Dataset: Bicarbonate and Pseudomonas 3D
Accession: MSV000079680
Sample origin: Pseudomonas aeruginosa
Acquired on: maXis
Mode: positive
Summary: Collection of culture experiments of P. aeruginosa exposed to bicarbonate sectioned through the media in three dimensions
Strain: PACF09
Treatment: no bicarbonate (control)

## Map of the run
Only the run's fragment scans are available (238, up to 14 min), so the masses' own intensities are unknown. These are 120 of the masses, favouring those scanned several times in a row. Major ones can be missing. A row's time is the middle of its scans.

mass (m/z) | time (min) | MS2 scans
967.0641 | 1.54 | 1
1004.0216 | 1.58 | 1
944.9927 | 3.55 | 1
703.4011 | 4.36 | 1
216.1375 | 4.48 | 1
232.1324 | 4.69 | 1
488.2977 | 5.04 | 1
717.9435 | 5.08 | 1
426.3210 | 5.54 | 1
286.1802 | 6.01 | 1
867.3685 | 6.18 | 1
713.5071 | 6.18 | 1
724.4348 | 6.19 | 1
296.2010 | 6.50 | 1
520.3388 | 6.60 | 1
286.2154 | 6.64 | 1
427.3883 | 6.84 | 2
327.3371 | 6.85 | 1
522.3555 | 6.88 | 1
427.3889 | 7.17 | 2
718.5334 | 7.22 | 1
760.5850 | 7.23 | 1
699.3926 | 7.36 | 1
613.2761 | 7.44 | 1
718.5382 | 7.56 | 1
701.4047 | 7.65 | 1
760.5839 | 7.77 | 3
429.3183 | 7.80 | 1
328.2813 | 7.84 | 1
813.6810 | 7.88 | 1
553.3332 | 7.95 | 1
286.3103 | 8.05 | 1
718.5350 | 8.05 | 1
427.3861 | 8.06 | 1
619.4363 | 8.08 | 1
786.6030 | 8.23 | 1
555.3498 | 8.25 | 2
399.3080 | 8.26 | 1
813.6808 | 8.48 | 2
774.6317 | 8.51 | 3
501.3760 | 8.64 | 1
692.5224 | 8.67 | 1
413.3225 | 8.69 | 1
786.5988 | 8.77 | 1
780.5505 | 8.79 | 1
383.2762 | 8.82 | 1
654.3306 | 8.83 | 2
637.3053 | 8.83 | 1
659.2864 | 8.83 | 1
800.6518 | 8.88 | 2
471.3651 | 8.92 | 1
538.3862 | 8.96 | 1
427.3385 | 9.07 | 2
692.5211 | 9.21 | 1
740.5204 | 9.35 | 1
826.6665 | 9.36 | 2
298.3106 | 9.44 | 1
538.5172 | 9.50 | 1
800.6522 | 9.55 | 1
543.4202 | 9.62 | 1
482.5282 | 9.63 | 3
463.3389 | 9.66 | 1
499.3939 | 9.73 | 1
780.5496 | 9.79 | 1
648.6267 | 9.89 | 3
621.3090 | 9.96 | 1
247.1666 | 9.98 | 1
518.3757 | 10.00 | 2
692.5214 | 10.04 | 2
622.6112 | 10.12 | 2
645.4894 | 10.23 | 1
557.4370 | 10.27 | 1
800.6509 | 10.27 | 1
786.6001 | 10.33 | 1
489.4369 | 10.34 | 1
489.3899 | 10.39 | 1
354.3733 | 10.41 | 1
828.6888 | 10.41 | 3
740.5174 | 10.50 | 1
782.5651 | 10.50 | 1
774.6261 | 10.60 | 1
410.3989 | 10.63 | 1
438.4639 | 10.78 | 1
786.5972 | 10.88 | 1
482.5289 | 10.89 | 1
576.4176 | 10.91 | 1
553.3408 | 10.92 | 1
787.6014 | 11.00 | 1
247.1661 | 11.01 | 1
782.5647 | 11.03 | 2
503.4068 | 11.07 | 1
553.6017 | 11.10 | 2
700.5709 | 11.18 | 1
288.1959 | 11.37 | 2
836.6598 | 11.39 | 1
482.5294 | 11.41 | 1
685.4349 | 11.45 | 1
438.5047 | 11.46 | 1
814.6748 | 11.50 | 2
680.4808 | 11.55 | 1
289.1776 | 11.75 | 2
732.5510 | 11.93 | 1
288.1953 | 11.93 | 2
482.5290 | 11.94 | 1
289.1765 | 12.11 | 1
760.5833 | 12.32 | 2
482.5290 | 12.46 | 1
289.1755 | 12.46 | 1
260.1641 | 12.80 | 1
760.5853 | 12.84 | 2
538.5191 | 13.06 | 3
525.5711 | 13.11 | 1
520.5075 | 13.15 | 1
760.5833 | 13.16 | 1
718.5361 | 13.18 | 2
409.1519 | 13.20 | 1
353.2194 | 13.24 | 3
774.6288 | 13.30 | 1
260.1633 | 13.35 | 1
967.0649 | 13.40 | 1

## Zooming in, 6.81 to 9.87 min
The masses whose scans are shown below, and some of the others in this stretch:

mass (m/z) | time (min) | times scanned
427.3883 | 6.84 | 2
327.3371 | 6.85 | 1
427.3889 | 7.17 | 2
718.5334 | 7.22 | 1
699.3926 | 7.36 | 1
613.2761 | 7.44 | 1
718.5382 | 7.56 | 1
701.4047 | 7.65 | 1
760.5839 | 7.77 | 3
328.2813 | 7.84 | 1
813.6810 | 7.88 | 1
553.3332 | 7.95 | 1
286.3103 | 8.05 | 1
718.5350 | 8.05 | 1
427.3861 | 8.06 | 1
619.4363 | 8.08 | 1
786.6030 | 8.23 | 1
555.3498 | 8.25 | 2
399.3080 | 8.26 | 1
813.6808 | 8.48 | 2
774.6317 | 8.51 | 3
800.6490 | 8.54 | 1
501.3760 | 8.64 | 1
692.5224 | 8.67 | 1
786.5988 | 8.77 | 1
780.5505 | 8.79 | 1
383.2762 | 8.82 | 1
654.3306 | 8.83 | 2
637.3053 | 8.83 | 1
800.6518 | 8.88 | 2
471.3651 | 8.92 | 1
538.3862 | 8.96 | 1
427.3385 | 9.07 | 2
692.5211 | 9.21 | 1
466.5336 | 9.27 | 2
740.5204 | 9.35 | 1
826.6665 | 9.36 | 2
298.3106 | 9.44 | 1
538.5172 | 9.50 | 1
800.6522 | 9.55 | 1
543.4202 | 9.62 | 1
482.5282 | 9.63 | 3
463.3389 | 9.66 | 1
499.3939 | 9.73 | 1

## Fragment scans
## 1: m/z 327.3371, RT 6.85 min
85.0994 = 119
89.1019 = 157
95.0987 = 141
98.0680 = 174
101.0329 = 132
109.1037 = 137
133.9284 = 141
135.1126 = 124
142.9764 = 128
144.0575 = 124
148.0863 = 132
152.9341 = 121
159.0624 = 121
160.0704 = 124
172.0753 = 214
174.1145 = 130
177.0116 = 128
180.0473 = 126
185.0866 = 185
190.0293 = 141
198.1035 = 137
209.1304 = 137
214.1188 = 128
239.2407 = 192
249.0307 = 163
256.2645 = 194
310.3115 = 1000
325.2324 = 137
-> Tentative composition C20H43N2O+. Much of the strong signal is not assigned to this ion.

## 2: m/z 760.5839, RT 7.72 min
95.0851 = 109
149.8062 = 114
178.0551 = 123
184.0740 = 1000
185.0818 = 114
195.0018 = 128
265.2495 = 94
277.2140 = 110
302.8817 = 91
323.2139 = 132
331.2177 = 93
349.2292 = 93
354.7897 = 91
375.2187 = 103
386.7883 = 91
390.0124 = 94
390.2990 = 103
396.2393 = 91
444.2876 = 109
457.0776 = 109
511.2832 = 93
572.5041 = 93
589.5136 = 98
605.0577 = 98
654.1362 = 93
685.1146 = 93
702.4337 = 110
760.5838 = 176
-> PC 34:1, C42H82NO8P, [M+H]+; phosphatidylcholine by its class-specific fragments.
Annotated peaks: 760.5838 = C42H83NO8P+ precursor; 589.5136 = C38H69O4+; 444.2876 = C23H43NO5P+; 390.2990 = C24H40NO3+; 277.2140 = C18H29O2+; 185.0818 = C9H13O4+; 95.0851 = C7H11+

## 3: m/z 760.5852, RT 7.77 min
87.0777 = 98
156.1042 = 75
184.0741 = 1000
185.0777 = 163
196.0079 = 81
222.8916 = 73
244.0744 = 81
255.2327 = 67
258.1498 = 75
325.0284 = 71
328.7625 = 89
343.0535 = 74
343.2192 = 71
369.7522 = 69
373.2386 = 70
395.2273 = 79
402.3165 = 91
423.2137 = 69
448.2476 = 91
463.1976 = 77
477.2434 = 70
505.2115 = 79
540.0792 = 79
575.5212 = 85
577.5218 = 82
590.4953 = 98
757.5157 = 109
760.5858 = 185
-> phosphatidylcholine; PC 34:1; C42H82NO8P; [M+H]+.
Annotated peaks: 760.5858 = C42H83NO8P+ precursor; 448.2476 = C21H39NO7P+; 423.2137 = C19H36O8P+; 402.3165 = C29H40N+; 373.2386 = C23H33O4+; 258.1498 = C16H20NO2+; 255.2327 = C16H31O2+

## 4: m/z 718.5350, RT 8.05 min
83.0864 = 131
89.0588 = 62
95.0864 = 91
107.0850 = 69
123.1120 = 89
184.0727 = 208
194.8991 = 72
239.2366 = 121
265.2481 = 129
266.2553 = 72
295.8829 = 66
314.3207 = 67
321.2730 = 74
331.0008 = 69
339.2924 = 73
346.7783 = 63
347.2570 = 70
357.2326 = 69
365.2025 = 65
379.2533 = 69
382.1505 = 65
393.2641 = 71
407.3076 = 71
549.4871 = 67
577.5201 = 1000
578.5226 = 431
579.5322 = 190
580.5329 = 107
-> Ion formula C39H77NO8P+; adduct and structure open.
Annotated peaks: 579.5322 = C37H71O4+ (C2H6NO4P lost); 577.5201 = C37H69O4+ (C2H8NO4P lost); 549.4871 = C35H65O4+ (C4H12NO4P lost); 393.2641 = C23H37O5+; 347.2570 = C22H35O3+; 239.2366 = C16H31O+; 107.0850 = C8H11+; 95.0864 = C7H11+; 83.0864 = C6H11+

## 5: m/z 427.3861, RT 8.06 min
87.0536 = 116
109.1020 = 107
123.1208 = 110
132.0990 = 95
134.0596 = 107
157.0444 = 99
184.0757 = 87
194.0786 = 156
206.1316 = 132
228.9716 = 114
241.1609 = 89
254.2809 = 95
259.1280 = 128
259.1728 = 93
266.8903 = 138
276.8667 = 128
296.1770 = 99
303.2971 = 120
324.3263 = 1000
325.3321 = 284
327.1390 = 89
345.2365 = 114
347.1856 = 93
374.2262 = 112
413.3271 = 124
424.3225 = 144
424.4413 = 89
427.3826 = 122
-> Tentative composition C25H51N2O3+. A better scan would help confirm this.

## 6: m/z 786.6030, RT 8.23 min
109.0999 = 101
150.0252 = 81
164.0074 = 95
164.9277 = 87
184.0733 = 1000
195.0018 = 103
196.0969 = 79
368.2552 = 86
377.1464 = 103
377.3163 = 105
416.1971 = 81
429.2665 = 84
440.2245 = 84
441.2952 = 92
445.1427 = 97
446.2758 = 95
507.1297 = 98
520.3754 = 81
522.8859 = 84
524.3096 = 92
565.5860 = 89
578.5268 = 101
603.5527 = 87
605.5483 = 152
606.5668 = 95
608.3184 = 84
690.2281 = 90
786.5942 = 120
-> PC 36:2, C44H84NO8P, [M+H]+; phosphatidylcholine by its class-specific fragments.
Annotated peaks: 786.5942 = C44H85NO8P+ precursor; 605.5483 = C39H73O4+ (C5H12NO4P lost); 578.5268 = C33H73NO4P+; 520.3754 = C27H55NO6P+; 441.2952 = C21H46O7P+; 377.3163 = C21H46O3P+; 196.0969 = C10H14NO3+; 109.0999 = C8H13+

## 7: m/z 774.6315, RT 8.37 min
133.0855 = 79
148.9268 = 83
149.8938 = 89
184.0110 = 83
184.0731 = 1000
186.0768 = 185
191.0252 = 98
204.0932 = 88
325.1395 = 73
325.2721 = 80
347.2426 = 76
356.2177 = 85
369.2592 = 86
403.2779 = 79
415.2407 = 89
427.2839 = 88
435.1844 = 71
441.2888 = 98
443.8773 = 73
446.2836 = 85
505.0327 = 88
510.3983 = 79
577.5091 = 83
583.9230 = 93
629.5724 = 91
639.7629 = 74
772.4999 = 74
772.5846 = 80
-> A weak lead: PC O-36:1, C44H88NO7P, [M+H]+. A better scan would help confirm this.
Annotated peaks: 427.2839 = C20H44O7P+; 356.2177 = C15H35NO6P+; 325.2721 = C20H37O3+; 325.1395 = C13H26O7P+

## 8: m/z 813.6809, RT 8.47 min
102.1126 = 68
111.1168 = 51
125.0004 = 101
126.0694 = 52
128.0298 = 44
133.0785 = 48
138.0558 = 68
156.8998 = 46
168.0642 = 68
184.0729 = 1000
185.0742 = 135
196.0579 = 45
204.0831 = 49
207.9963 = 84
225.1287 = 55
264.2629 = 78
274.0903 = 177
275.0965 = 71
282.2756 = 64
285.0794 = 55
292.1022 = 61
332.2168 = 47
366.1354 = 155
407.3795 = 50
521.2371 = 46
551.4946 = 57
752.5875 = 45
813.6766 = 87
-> SM 42:2;O2, C47H93N2O6P, [M+H]+; sphingomyelin by its class-specific fragments. Only the total of carbons and double bonds is known.
Annotated peaks: 813.6766 = C47H94N2O6P+ precursor; 225.1287 = C16H17O+; 168.0642 = C8H10NO3+; 138.0558 = C7H8NO2+; 125.0004 = C2H6O4P+; 111.1168 = C8H15+

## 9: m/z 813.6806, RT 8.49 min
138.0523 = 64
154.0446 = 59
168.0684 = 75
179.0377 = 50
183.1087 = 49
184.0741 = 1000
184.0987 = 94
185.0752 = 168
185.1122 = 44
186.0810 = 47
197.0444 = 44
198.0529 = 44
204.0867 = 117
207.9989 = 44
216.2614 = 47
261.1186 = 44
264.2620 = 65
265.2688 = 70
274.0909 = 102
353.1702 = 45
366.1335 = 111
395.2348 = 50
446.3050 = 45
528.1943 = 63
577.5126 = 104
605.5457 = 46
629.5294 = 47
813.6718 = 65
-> sphingomyelin; SM 42:2;O2; C47H93N2O6P; [M+H]+.
Annotated peaks: 629.5294 = C37H74O5P+ (C10H20N2O lost); 261.1186 = C7H22N2O6P+; 207.9989 = C5H7NO6P+; 198.0529 = C5H13NO5P+

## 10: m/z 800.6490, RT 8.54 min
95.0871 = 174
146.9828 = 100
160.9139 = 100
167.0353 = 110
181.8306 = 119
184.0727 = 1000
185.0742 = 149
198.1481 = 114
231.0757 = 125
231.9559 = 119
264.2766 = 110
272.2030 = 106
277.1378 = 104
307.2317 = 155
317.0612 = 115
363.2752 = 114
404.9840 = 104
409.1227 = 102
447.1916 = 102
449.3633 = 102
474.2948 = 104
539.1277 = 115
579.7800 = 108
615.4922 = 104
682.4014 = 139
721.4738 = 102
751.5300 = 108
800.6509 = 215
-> Tentative composition C46H91NO7P+. This ion alone may not settle the call.

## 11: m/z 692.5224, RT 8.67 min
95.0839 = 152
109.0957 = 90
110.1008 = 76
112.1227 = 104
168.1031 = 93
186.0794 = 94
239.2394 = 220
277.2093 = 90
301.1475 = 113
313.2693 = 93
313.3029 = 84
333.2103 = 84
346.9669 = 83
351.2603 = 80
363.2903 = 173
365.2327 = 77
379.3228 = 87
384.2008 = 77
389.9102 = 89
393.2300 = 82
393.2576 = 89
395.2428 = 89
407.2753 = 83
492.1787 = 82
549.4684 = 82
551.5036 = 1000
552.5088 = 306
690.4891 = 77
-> PE 32:0, C37H74NO8P, [M+H]+; phosphatidylethanolamine by its class-specific fragments.
Annotated peaks: 551.5036 = C35H67O4+ (C2H8NO4P lost); 365.2327 = C21H33O5+; 363.2903 = C23H39O3+

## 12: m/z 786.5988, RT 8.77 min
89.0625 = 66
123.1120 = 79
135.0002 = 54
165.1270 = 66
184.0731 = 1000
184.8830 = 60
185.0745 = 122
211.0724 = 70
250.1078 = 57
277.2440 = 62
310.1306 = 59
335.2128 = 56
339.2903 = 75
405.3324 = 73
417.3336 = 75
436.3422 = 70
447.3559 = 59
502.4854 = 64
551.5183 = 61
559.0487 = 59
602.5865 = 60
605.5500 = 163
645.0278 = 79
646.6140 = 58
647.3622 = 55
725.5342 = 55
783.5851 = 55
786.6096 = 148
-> Fragments are those of a phosphatidylcholine. Mass fits PC 36:2, C44H84NO8P, as [M+H]+. Only the total of carbons and double bonds is known.
Annotated peaks: 646.6140 = C42H80NO3+ (C2H5O5P lost); 605.5500 = C39H73O4+ (C5H12NO4P lost); 602.5865 = C40H76NO2+ (C4H9O6P lost); 436.3422 = C26H46NO4+; 417.3336 = C27H45O3+; 339.2903 = C21H39O3+; 250.1078 = C13H16NO4+; 211.0724 = C7H16O5P+; 165.1270 = C11H17O+

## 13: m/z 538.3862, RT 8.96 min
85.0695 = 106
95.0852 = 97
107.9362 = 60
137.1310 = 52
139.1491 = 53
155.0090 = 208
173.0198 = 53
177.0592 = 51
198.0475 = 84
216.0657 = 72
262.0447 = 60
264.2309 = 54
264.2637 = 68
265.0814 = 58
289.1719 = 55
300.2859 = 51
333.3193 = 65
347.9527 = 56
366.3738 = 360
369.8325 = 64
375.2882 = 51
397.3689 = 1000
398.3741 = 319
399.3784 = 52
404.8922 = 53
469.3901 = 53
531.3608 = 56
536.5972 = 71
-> LPE 22:0, C27H56NO7P, [M+H]+; lysophosphatidylethanolamine by its class-specific fragments.
Annotated peaks: 397.3689 = C25H49O3+ (C2H8NO4P lost); 375.2882 = C24H39O3+; 366.3738 = C24H48NO+ (C3H9O6P lost); 265.0814 = C10H18O6P+; 264.2309 = C17H30NO+; 173.0198 = C3H10O6P+; 155.0090 = C3H8O5P+; 139.1491 = C10H19+; 137.1310 = C10H17+; 95.0852 = C7H11+

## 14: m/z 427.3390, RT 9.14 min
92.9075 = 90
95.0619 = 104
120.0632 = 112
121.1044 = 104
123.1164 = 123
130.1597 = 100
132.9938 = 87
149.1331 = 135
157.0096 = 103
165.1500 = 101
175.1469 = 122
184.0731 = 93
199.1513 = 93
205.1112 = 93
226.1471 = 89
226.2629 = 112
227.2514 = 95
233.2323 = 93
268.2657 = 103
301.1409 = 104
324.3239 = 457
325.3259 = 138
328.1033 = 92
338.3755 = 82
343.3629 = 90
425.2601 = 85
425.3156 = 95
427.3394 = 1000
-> Fragments with one fitting formula: 149.1331 C11H17+, 130.1597 C8H20N+, 123.1164 C9H15+.

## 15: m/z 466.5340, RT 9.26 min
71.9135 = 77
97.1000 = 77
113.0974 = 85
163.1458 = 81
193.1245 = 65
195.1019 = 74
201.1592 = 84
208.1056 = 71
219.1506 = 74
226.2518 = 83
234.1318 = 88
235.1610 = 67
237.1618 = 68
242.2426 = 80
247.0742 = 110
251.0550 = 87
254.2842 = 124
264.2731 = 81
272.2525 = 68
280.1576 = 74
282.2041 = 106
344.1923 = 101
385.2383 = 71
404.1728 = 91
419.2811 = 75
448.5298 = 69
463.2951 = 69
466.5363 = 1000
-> Tentative composition C32H68N+.

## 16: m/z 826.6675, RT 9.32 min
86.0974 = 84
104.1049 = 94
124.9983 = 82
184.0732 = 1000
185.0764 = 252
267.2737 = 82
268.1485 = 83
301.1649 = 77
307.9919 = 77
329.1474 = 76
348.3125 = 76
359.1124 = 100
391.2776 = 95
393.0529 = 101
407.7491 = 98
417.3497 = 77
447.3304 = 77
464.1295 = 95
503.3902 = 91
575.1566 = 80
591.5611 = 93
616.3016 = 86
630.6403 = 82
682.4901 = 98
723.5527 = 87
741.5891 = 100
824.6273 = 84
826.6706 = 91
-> [M+H]+ of PC O-40:3, C48H92NO7P (rule-based lipid annotation).
Annotated peaks: 826.6706 = C48H93NO7P+ precursor; 741.5891 = C47H82O4P+; 348.3125 = C19H42NO4+; 86.0974 = C5H12N+

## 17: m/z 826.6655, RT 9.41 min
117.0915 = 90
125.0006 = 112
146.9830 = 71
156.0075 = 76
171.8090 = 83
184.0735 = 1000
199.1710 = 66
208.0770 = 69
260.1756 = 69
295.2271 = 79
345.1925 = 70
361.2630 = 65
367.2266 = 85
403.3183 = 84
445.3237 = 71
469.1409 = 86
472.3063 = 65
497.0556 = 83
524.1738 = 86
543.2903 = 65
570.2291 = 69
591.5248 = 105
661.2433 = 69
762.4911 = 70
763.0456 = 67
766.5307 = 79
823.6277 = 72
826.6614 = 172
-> A weak lead: PC O-40:3, C48H92NO7P, [M+H]+. A better scan would help confirm this.
Annotated peaks: 826.6614 = C48H93NO7P+ precursor; 403.3183 = C26H43O3+; 295.2271 = C18H31O3+; 208.0770 = C14H10NO+; 146.9830 = C4H4O4P+; 125.0006 = C2H6O4P+; 117.0915 = C6H13O2+

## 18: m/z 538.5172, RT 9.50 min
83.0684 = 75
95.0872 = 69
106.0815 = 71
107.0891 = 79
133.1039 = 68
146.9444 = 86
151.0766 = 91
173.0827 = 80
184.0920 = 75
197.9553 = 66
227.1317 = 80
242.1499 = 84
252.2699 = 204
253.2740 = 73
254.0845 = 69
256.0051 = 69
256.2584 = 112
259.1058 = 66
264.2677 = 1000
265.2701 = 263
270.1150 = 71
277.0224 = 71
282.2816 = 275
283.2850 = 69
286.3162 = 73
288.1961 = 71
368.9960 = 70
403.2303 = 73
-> The fragments point to ceramide: Cer 18:1;O2/16:0, C34H67NO3, [M+H]+.
Annotated peaks: 264.2677 = C18H34N+; 252.2699 = C17H34N+

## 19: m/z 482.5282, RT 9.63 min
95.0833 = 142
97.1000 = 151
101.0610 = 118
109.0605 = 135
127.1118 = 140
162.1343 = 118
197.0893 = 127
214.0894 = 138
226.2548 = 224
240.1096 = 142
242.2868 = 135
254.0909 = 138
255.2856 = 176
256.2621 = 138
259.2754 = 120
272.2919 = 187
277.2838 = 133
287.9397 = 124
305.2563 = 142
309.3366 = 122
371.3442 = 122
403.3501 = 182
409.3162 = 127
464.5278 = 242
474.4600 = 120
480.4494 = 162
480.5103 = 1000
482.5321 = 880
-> Tentative composition C32H68NO+. A better scan would help confirm this. Much of the strong signal is not assigned to this ion.

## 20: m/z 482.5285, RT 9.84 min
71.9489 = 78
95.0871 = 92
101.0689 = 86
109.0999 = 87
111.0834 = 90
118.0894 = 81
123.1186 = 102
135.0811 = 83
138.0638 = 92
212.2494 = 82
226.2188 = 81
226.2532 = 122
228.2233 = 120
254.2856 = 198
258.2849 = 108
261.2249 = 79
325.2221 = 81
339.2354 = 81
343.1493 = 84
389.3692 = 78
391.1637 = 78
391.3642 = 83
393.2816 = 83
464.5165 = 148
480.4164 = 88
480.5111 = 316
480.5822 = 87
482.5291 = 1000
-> Tentative composition C32H68NO+. A better scan would help confirm this.

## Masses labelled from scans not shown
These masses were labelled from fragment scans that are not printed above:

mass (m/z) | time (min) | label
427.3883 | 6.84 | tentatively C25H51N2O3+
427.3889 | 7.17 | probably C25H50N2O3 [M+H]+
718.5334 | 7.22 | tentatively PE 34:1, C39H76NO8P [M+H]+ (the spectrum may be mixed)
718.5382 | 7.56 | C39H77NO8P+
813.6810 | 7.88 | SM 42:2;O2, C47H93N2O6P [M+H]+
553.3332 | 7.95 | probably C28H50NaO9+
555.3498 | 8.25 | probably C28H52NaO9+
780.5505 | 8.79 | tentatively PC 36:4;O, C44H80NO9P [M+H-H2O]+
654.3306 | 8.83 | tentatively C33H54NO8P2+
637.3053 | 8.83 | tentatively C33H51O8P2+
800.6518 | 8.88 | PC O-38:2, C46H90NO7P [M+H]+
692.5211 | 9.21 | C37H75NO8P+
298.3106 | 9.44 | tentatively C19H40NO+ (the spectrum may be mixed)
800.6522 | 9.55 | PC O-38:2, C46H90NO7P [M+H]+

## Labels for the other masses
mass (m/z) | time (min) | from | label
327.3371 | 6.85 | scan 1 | tentatively C20H43N2O+ (the spectrum may be mixed)
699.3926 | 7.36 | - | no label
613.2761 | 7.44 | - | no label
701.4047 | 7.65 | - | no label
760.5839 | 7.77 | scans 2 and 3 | PC 34:1, C42H82NO8P [M+H]+
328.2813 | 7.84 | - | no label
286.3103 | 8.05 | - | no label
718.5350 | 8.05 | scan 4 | C39H77NO8P+
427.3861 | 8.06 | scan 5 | tentatively C25H51N2O3+
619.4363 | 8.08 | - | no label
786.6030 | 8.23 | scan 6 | PC 36:2, C44H84NO8P [M+H]+
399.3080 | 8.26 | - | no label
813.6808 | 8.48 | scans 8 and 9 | SM 42:2;O2, C47H93N2O6P [M+H]+
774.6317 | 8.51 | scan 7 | tentatively PC O-36:1, C44H88NO7P [M+H]+
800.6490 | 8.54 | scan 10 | tentatively C46H91NO7P+
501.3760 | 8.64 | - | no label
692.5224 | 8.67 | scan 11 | PE 32:0, C37H74NO8P [M+H]+
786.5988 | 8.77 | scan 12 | PC 36:2, C44H84NO8P [M+H]+
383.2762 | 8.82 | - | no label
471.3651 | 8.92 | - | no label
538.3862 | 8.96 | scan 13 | LPE 22:0, C27H56NO7P [M+H]+
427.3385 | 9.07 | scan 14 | no label
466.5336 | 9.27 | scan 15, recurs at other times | tentatively C32H68N+ (perhaps background, or a peak's tail)
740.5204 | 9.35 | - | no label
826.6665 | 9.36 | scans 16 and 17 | PC O-40:3, C48H92NO7P [M+H]+
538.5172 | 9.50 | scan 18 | Cer 18:1;O2/16:0, C34H67NO3 [M+H]+
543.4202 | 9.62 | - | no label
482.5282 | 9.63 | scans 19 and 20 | tentatively C32H68NO+ (the spectrum may be mixed)
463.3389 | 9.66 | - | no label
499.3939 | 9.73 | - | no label